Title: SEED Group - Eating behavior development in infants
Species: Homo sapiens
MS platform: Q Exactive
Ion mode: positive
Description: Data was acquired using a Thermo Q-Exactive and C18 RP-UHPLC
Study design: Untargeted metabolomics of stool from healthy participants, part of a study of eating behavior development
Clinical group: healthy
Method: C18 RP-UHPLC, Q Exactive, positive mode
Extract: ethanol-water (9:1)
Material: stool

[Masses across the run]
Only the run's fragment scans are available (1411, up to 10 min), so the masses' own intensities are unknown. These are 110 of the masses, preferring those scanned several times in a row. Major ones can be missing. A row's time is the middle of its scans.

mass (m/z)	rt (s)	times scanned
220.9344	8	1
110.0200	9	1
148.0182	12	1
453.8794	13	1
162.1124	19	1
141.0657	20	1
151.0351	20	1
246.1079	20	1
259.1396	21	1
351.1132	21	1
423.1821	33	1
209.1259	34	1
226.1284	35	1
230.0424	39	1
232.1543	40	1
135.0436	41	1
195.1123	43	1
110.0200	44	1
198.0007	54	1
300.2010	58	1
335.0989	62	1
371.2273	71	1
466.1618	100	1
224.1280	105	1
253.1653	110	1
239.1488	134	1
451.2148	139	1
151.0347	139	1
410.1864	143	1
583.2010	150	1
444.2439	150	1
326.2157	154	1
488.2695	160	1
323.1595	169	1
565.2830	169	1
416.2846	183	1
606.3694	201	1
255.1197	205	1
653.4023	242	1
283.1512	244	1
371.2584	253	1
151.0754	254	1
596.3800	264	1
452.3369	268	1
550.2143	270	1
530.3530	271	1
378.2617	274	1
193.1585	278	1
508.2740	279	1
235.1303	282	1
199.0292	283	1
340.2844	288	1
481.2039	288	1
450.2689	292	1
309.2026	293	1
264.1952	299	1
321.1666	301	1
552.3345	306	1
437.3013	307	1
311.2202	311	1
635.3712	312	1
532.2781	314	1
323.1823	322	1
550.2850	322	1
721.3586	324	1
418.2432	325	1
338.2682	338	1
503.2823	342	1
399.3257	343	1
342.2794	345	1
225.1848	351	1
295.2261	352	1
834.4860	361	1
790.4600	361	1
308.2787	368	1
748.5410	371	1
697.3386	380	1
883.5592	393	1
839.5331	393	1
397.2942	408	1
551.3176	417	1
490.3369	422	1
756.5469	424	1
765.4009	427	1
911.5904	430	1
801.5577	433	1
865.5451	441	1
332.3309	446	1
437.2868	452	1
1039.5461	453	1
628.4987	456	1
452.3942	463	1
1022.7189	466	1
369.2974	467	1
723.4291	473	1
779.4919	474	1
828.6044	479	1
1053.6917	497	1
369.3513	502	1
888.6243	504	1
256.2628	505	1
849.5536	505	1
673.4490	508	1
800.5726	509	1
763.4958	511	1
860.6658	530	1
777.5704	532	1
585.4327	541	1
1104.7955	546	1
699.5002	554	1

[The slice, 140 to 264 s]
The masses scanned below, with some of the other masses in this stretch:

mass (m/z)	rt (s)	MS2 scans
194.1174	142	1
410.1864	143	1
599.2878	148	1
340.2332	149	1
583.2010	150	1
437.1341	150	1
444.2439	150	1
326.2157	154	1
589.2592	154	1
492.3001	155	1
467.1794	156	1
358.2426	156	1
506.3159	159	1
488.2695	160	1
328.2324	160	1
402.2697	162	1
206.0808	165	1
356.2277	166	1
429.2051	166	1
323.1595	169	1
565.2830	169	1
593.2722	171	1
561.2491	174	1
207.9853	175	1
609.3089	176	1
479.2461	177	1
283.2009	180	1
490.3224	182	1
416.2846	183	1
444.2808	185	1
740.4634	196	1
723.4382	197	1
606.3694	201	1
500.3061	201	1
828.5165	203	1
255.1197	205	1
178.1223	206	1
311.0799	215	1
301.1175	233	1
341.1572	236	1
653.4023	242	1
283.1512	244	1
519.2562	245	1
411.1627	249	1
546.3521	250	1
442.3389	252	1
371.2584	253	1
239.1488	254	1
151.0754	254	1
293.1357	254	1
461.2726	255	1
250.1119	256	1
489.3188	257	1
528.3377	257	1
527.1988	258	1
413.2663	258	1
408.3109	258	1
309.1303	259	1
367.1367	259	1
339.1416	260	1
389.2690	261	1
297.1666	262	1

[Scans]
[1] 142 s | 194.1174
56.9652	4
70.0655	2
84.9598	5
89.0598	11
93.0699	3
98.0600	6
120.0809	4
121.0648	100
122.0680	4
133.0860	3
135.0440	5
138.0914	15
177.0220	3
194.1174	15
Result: [M+H]+ of C11H15NO2; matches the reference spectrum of CCC(=O)NCCc1ccc(O)cc1.
Annotated peaks: 70.0655 C4H8N+ (C7H8O2 lost) | 93.0699 C7H9+ (C4H7NO2 lost) | 98.0600 C5H8NO+ (C6H8O lost) | 120.0809 C8H10N+ (C3H6O2 lost) | 121.0648 C8H9O+ (C3H7NO lost) | 135.0440 C8H7O2+ (C3H9N lost) | 138.0914 C8H12NO+ (C3H4O lost) | 194.1174 C11H16NO2+ precursor

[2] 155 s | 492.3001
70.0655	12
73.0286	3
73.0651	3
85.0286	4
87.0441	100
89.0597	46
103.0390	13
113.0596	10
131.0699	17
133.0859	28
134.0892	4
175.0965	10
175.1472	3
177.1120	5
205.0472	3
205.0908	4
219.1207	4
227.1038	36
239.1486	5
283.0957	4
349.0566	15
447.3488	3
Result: Tentative composition C20H46NO12+. Likely class: Organooxygen compounds.
Annotated peaks: 85.0286 C4H5O2+ | 87.0441 C4H7O2+ | 89.0597 C4H9O2+ | 103.0390 C4H7O3+ | 113.0596 C6H9O2+ | 131.0699 C6H11O3+ | 175.0965 C8H15O4+ | 177.1120 C8H17O4+ | 239.1486 C10H23O6+
Candidates for C20H42O12 [M+NH4]+, with the chance of each: OCCOCCOCCOCCOCCOOCCOCCOCCOCCOCCO 0.21 | OCCOCCOCCOCCOCCOC(O)COCCOCCOCCOCCO (in silico) 0.03 | not listed 0.76

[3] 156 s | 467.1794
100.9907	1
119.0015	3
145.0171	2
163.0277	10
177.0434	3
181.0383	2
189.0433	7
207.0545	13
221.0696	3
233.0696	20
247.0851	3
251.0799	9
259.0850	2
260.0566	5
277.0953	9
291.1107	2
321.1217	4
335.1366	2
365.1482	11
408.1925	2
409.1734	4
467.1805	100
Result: Candidate ion formulas, none certain: C21H33NaO8P+ 0.48. Mass differences fit C6H10O4 to 321.1217.

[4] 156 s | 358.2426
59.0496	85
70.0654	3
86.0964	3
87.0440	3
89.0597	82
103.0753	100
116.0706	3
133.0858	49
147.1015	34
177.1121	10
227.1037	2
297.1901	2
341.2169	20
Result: [M+NH4]+ of C15H32O8, probably COCCOCCOCCOCCOCCOCCOCCO. Likely class: Organooxygen compounds.
Annotated peaks: 59.0496 C3H7O+ | 89.0597 C4H9O2+ | 103.0753 C5H11O2+ | 147.1015 C7H15O3+ | 177.1121 C8H17O4+ | 341.2169 C15H33O8+ (NH3 lost)
Candidates for C15H32O8 [M+NH4]+, with the chance of each: COCCOCCOCCOCCOCCOCCOCCO 0.79 | not listed 0.21

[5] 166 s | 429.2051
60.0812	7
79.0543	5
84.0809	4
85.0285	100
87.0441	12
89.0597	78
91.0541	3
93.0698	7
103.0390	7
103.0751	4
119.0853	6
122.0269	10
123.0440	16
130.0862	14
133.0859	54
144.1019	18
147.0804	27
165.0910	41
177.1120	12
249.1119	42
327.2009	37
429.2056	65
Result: Candidate ion formulas, none certain: C20H33N2O6S+ 0.23. Small ions: 144.1019 C7H14NO2+, 130.0862 C6H12NO2+, 123.0440 C7H7O2+, 119.0853 C9H11+, 103.0390 C4H7O3+, 93.0698 C7H9+, 89.0597 C4H9O2+, 87.0441 C4H7O2+, 85.0285 C4H5O2+, 60.0812 C3H10N+.

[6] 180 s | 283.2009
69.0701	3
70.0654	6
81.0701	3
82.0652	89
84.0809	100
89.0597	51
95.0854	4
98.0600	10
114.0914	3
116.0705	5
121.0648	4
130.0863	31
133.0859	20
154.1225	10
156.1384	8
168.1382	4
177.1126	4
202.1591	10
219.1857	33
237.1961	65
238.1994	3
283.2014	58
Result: Likely formula C15H26N2O3 ([M+H]+, ion C15H27N2O3+). A better scan would help confirm this.
Annotated peaks: 70.0654 C4H8N+ | 82.0652 C5H8N+ | 84.0809 C5H10N+ (C10H17NO3 lost) | 95.0854 C7H11+ (C8H16N2O3 lost) | 98.0600 C5H8NO+ (C10H19NO2 lost) | 116.0705 C5H10NO2+ (C10H17NO lost) | 130.0863 C6H12NO2+ (C9H15NO lost) | 154.1225 C9H16NO+ (C6H11NO2 lost) | 156.1384 C9H18NO+ (C6H9NO2 lost) | 202.1591 C14H20N+ | 219.1857 C14H23N2+ (CH2O2 + H2O lost) | 237.1961 C14H25N2O+ (CH2O2 lost) | 283.2014 C15H27N2O3+ precursor

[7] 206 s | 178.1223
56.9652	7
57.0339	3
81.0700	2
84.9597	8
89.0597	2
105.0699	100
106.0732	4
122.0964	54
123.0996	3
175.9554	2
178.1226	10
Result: [M+H]+ of C11H15NO, probably N-Phenethylpropionamide, CCC(=O)NCCc1ccccc1. Likely class: Benzene and substituted derivatives.
Annotated peaks: 105.0699 C8H9+ (C3H7NO lost) | 122.0964 C8H12N+ (C3H4O lost) | 178.1226 C11H16NO+ precursor
Candidates for C11H15NO [M+H]+, with the chance of each: N-Phenethylpropionamide, CCC(=O)NCCc1ccccc1 0.74 | not listed 0.26

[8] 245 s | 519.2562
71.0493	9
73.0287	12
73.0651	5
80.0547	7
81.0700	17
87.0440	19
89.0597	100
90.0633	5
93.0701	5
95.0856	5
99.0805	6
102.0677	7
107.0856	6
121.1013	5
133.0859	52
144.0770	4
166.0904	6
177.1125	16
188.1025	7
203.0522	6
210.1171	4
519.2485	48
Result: Tentative composition C26H40NaO9+.
Annotated peaks: 71.0493 C4H7O+ | 73.0287 C3H5O2+ | 73.0651 C4H9O+ | 81.0700 C6H9+ | 87.0440 C4H7O2+ | 89.0597 C4H9O2+ | 93.0701 C7H9+ | 95.0856 C7H11+ | 99.0805 C6H11O+ | 107.0856 C8H11+ | 121.1013 C9H13+ | 177.1125 C8H17O4+ | 203.0522 C6H12NaO6+

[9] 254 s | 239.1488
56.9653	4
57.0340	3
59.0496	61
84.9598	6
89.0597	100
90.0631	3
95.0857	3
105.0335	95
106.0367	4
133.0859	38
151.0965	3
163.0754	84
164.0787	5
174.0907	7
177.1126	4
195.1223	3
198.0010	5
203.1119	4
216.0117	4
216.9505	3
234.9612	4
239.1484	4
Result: Tentatively pentaethylene glycol, OCCOCCOCCOCCOCCO (C10H22O6, [M+H]+).
Annotated peaks: 59.0496 C3H7O+ (C7H16O5 lost) | 89.0597 C4H9O2+ (C6H14O4 lost) | 105.0335 C7H5O+ | 239.1484 C10H23O6+ precursor
Candidates for C10H22O6 [M+H]+, with the chance of each: pentaethylene glycol, OCCOCCOCCOCCOCCO 0.52 | not listed 0.48

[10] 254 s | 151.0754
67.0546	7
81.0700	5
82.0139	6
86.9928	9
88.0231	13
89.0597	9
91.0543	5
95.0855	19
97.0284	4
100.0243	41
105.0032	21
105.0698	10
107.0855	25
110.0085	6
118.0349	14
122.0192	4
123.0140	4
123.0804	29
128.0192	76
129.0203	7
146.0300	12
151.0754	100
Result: The ion is C9H11O2+. Some main peaks are unassigned, so the spectrum may be mixed.

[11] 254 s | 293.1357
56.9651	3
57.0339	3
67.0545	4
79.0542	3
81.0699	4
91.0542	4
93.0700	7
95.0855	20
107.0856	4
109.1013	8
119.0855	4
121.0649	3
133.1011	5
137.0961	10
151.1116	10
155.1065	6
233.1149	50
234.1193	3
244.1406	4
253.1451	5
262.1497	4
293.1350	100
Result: Tentative composition C14H22NaO5+.
Annotated peaks: 57.0339 C3H5O+ | 67.0545 C5H7+ | 79.0542 C6H7+ | 81.0699 C6H9+ | 91.0542 C7H7+ | 93.0700 C7H9+ | 95.0855 C7H11+ (C7H11NaO5 lost) | 107.0856 C8H11+ (C6H11NaO5 lost) | 109.1013 C8H13+ (C6H9NaO5 lost) | 119.0855 C9H11+ (C5H11NaO5 lost) | 121.0649 C8H9O+ (C6H13NaO4 lost) | 137.0961 C9H13O+ (C5H9NaO4 lost) | 151.1116 C10H15O+ (C4H7NaO4 lost) | 155.1065 C9H15O2+ (C5H7NaO3 lost) | 233.1149 C12H18NaO3+ (C2H4O2 lost) | 293.1350 C14H22NaO5+ precursor

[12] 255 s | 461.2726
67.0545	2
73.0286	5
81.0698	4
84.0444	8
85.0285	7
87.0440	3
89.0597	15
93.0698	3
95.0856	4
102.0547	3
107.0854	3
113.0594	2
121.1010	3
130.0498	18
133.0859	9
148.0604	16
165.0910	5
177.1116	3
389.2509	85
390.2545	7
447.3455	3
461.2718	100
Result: Likely formula C21H42O9 ([M+Na]+, ion C21H42NaO9+). A better scan would help confirm this.
Annotated peaks: 73.0286 C3H5O2+ | 81.0698 C6H9+ | 85.0285 C4H5O2+ | 89.0597 C4H9O2+ | 95.0856 C7H11+ | 165.0910 C10H13O2+ | 389.2509 C18H38NaO7+ (C3H4O2 lost) | 461.2718 C21H42NaO9+ precursor
Candidates for C21H42O9 [M+Na]+, with the chance of each: CCCCCCOCCOCCOCCOCCOCCOCCOCCC(=O)O 0.31 | CC(O)COC(C)COC(C)COC(C)COC(C)COC(C)COCCC(=O)O 0.14 | not listed 0.55

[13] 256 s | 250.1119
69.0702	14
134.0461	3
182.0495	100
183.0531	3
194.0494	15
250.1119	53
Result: Tentatively N-(3-methylbut-2-enyl)-2-methylsulfanyl-7H-purin-6-amine, CSc1nc(NCC=C(C)C)c2[nH]cnc2n1 (C11H15N5S, [M+H]+).
Annotated peaks: 69.0702 C5H9+ (C6H7N5S lost) | 182.0495 C6H8N5S+ (C5H8 lost) | 194.0494 C7H8N5S+ (C4H8 lost) | 250.1119 C11H16N5S+ precursor
Candidates for C11H15N5S [M+H]+, with the chance of each: N-(3-methylbut-2-enyl)-2-methylsulfanyl-7H-purin-6-amine, CSc1nc(NCC=C(C)C)c2[nH]cnc2n1 0.62 | not listed 0.38

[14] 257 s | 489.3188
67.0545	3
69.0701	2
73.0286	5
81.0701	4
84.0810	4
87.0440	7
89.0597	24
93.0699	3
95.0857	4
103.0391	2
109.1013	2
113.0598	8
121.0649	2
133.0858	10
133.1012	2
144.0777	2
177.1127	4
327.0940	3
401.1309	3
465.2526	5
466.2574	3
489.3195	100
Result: Small ions: 121.0649 C8H9O+, 113.0598 C6H9O2+, 109.1013 C8H13+, 103.0391 C4H7O3+, 95.0857 C7H11+, 93.0699 C7H9+, 89.0597 C4H9O2+, 87.0440 C4H7O2+, 84.0810 C5H10N+, 81.0701 C6H9+, 73.0286 C3H5O2+, 69.0701 C5H9+, 67.0545 C5H7+.

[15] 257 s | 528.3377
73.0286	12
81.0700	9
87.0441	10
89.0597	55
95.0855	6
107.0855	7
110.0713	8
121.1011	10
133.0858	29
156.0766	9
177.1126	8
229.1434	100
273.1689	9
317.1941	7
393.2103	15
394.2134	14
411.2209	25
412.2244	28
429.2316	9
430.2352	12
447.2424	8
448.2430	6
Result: Likely formula C24H46O11 ([M+NH4]+, ion C24H50NO11+).
Annotated peaks: 73.0286 C3H5O2+ | 81.0700 C6H9+ | 87.0441 C4H7O2+ | 89.0597 C4H9O2+ | 95.0855 C7H11+ | 107.0855 C8H11+ | 121.1011 C9H13+ | 177.1126 C8H17O4+ | 229.1434 C12H21O4+ | 273.1689 C14H25O5+ | 411.2209 C18H35O10+ (C6H15NO lost) | 429.2316 C18H37O11+ (C6H13N lost)
Candidates for C24H46O11 [M+NH4]+, with the chance of each: O=C(O)CCCCCCCCC(=O)OCCOCCOCCOCCOCCOCCOCCO (in silico) 0.10 | O=C(CCCCCCCCC(=O)OCCOCCOCCOCCO)OCCOCCOCCO (in silico) 0.04 | not listed 0.86

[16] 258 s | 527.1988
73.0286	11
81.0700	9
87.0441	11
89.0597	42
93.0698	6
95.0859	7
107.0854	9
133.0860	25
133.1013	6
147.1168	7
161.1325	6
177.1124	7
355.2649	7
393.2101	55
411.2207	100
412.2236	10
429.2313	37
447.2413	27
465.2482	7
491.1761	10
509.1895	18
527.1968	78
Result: Candidate ion formulas, none certain: C23H35N4O6S2+ 0.15. Mass differences fit H2O to 509.1895, SO3 to 447.2413. Small ions: 161.1325 C12H17+, 147.1168 C11H15+, 107.0854 C8H11+, 95.0859 C7H11+, 93.0698 C7H9+, 89.0597 C4H9O2+, 87.0441 C4H7O2+, 81.0700 C6H9+, 73.0286 C3H5O2+.

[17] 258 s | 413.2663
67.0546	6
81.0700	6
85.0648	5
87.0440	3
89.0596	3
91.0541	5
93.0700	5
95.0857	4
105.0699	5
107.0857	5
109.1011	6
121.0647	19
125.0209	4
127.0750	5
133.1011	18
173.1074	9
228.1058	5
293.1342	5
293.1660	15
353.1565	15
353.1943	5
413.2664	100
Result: Tentative composition C26H37O4+. A better scan would help confirm this.
Annotated peaks: 67.0546 C5H7+ | 81.0700 C6H9+ | 85.0648 C5H9O+ | 87.0440 C4H7O2+ | 91.0541 C7H7+ | 93.0700 C7H9+ | 95.0857 C7H11+ | 105.0699 C8H9+ | 107.0857 C8H11+ | 109.1011 C8H13+ | 121.0647 C8H9O+ | 127.0750 C7H11O2+ | 413.2664 C26H37O4+ precursor

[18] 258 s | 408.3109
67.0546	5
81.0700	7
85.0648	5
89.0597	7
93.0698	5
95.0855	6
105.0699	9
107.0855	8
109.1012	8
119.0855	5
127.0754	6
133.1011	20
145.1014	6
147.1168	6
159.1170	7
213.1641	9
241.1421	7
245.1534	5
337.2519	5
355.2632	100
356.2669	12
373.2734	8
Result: [M+NH4]+ of C24H38O4; a weak lead is 7alpha-hydroxy-3-oxo-5beta-cholan-24-oate, CC(CCC(=O)O)C1CCC2C3C(O)CC4CC(=O)CCC4(C)C3CCC12C or something close to it. Likely class: Steroids and steroid derivatives.
Annotated peaks: 67.0546 C5H7+ | 81.0700 C6H9+ | 85.0648 C5H9O+ | 93.0698 C7H9+ | 95.0855 C7H11+ | 105.0699 C8H9+ | 107.0855 C8H11+ | 109.1012 C8H13+ | 119.0855 C9H11+ | 127.0754 C7H11O2+ | 145.1014 C11H13+ | 147.1168 C11H15+ | 159.1170 C12H15+ | 213.1641 C16H21+ | 337.2519 C24H33O+ | 355.2632 C24H35O2+ (2 H2O + NH3 lost) | 373.2734 C24H37O3+ (H2O + NH3 lost)

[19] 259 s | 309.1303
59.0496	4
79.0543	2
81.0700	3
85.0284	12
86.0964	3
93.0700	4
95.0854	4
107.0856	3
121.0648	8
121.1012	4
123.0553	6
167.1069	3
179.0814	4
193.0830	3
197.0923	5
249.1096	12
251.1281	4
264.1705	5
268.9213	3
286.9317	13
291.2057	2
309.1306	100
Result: Mass differences fit C2H4O2 to 249.1096. Small ions: 123.0553 C6H7N2O+, 121.1012 C9H13+, 121.0648 C8H9O+, 107.0856 C8H11+, 95.0854 C7H11+, 93.0700 C7H9+, 86.0964 C5H12N+, 85.0284 C4H5O2+, 81.0700 C6H9+, 79.0543 C6H7+, 59.0496 C3H7O+.

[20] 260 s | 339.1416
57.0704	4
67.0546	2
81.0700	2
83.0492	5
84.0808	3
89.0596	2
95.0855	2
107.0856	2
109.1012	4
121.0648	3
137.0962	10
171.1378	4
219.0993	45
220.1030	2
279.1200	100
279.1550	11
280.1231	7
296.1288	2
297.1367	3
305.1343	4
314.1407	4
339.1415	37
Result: Likely formula C15H24O7 ([M+Na]+, ion C15H24NaO7+).
Annotated peaks: 57.0704 C4H9+ | 83.0492 C5H7O+ | 137.0962 C9H13O+ | 171.1378 C10H19O2+ (C5H5NaO5 lost) | 219.0993 C11H16NaO3+ (C4H8O4 lost) | 279.1200 C13H20NaO5+ (C2H4O2 lost) | 339.1415 C15H24NaO7+ precursor
Candidates for C15H24O7 [M+Na]+, with the chance of each: CC(=O)OC(C)C1OC(OC(C)=O)C(C)C(OC(C)=O)C1C 0.09 | CC(=O)OC(C)C1OC(OC(C)=O)C(OC(C)=O)C(C)C1C 0.06 | CC(=O)OC1OC(C(C)C)C(C)C(OC(C)=O)C1OC(C)=O 0.05 | not listed 0.80

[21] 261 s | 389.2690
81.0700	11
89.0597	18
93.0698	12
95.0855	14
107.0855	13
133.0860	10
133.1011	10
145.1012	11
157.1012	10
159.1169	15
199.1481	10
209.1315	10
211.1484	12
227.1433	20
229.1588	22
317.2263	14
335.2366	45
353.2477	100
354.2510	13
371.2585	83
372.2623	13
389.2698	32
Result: Likely formula C24H40O6 ([M+H-2H2O]+, ion C24H37O4+). Likely class: Steroids and steroid derivatives.
Annotated peaks: 81.0700 C6H9+ | 93.0698 C7H9+ | 95.0855 C7H11+ | 107.0855 C8H11+ | 145.1012 C11H13+ | 157.1012 C12H13+ | 159.1169 C12H15+ | 199.1481 C15H19+ (C9H18O4 lost) | 209.1315 C16H17+ | 211.1484 C16H19+ (C8H18O4 lost) | 227.1433 C16H19O+ (C8H18O3 lost) | 229.1588 C16H21O+ (C8H16O3 lost) | 317.2263 C24H29+ | 335.2366 C24H31O+ (3 H2O lost) | 353.2477 C24H33O2+ (2 H2O lost) | 371.2585 C24H35O3+ (H2O lost) | 389.2698 C24H37O4+ precursor
Candidates, with the chance of each: 3beta,7alpha,12alpha-Trihydroxychol-5-en-24-oic Acid, CC(CCC(=O)O)C1CCC2C3C(O)C=C4CC(O)CCC4(C)C3CC(O)C12C as [M+H-H2O]+ 0.11 | CC(CCC(=O)O)C1CCC2C3C(O)C(O)C4CC(O)CCC4(C)C3CC(O)C12C as [M+H-2H2O]+ 0.05 | CC(CCC(=O)O)C1CCC2C3C(=O)C(O)C4CC(O)CCC4(C)C3CCC12C as [M+H-H2O]+ 0.04 | not listed 0.80

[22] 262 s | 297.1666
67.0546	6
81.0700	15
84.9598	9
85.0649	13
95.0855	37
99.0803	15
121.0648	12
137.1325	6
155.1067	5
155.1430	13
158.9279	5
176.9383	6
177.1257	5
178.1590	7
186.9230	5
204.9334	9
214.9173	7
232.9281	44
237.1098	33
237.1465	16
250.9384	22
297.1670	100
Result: Likely formula C14H26O5 ([M+Na]+, ion C14H26NaO5+).
Annotated peaks: 67.0546 C5H7+ | 81.0700 C6H9+ | 85.0649 C5H9O+ | 95.0855 C7H11+ | 99.0803 C6H11O+ (C8H15NaO4 lost) | 121.0648 C8H9O+ | 137.1325 C10H17+ (C4H9NaO5 lost) | 155.1067 C9H15O2+ (C5H11NaO3 lost) | 155.1430 C10H19O+ (C4H7NaO4 lost) | 177.1257 C10H18NaO+ (C4H8O4 lost) | 237.1098 C11H18NaO4+ (C3H8O lost) | 237.1465 C12H22NaO3+ (C2H4O2 lost) | 297.1670 C14H26NaO5+ precursor

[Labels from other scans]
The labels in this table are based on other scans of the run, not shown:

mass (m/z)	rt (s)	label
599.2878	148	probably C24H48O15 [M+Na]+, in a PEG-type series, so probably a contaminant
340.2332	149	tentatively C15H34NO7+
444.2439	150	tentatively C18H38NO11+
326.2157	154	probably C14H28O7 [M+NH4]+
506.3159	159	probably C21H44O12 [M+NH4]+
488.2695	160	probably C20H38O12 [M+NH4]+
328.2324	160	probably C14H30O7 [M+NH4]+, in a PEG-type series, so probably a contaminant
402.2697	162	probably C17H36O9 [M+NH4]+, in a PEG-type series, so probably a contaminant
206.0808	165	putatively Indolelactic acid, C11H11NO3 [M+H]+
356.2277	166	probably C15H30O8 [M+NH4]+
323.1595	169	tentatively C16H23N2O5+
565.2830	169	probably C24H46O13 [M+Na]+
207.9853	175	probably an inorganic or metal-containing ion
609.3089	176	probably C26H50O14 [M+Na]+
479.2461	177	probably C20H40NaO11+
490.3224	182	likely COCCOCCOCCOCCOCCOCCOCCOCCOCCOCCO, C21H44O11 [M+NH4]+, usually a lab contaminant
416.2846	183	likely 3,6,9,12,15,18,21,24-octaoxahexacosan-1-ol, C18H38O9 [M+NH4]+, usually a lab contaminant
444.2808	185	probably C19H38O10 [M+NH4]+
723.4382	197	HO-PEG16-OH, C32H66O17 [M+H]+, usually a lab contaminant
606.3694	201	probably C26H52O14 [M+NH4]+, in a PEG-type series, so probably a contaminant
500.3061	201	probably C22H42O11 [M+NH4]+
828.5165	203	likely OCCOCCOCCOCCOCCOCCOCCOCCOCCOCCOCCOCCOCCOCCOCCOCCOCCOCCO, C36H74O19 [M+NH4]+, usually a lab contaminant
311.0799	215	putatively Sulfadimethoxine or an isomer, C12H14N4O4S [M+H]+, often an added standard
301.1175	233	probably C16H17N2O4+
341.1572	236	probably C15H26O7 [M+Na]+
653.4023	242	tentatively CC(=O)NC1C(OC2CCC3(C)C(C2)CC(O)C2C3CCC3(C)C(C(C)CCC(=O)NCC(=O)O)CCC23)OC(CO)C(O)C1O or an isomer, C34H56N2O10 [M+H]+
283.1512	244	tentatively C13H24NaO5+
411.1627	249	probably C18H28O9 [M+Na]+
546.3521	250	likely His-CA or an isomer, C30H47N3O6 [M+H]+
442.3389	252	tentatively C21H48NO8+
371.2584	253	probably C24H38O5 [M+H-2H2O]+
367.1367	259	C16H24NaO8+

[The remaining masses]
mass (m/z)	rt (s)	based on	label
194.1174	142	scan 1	putatively CCC(=O)NCCc1ccc(O)cc1, C11H15NO2 [M+H]+
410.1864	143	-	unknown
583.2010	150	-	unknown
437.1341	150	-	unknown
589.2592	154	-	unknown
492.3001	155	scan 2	tentatively C20H46NO12+
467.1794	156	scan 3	unknown
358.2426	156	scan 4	likely COCCOCCOCCOCCOCCOCCOCCO, C15H32O8 [M+NH4]+, usually a lab contaminant
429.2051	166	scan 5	unknown
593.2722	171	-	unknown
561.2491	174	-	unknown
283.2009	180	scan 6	probably C15H26N2O3 [M+H]+
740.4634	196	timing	probably [M+NH4]+ of the molecule that gives 723.4382 (HO-PEG16-OH), usually a lab contaminant
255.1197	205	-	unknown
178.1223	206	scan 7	likely N-Phenethylpropionamide, C11H15NO [M+H]+
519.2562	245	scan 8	tentatively C26H40NaO9+
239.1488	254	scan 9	tentatively pentaethylene glycol, C10H22O6 [M+H]+, usually a lab contaminant
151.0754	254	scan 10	probably C9H11O2+ (the spectrum may be mixed)
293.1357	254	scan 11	tentatively C14H22NaO5+
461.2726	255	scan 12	probably C21H42O9 [M+Na]+
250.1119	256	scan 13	tentatively N-(3-methylbut-2-enyl)-2-methylsulfanyl-7H-purin-6-amine, C11H15N5S [M+H]+
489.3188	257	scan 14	unknown
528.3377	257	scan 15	probably C24H46O11 [M+NH4]+
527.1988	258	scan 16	unknown
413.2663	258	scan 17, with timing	tentatively C26H37O4+, though it may just be [M+Na]+ of the molecule that gives 408.3109 (tentatively 7alpha-hydroxy-3-oxo-5beta-cholan-24-oate or an isomer)
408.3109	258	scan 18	tentatively 7alpha-hydroxy-3-oxo-5beta-cholan-24-oate or an isomer, C24H38O4 [M+NH4]+
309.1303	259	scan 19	unknown
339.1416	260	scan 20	probably C15H24O7 [M+Na]+
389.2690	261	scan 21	probably C24H40O6 [M+H-2H2O]+
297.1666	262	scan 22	probably C14H26O5 [M+Na]+

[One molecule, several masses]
- At 197 s, 2 masses probably come from one molecule, HO-PEG16-OH (C32H66O17), usually a lab contaminant: 723.4382 [M+H]+ and 740.4634 [M+NH4]+.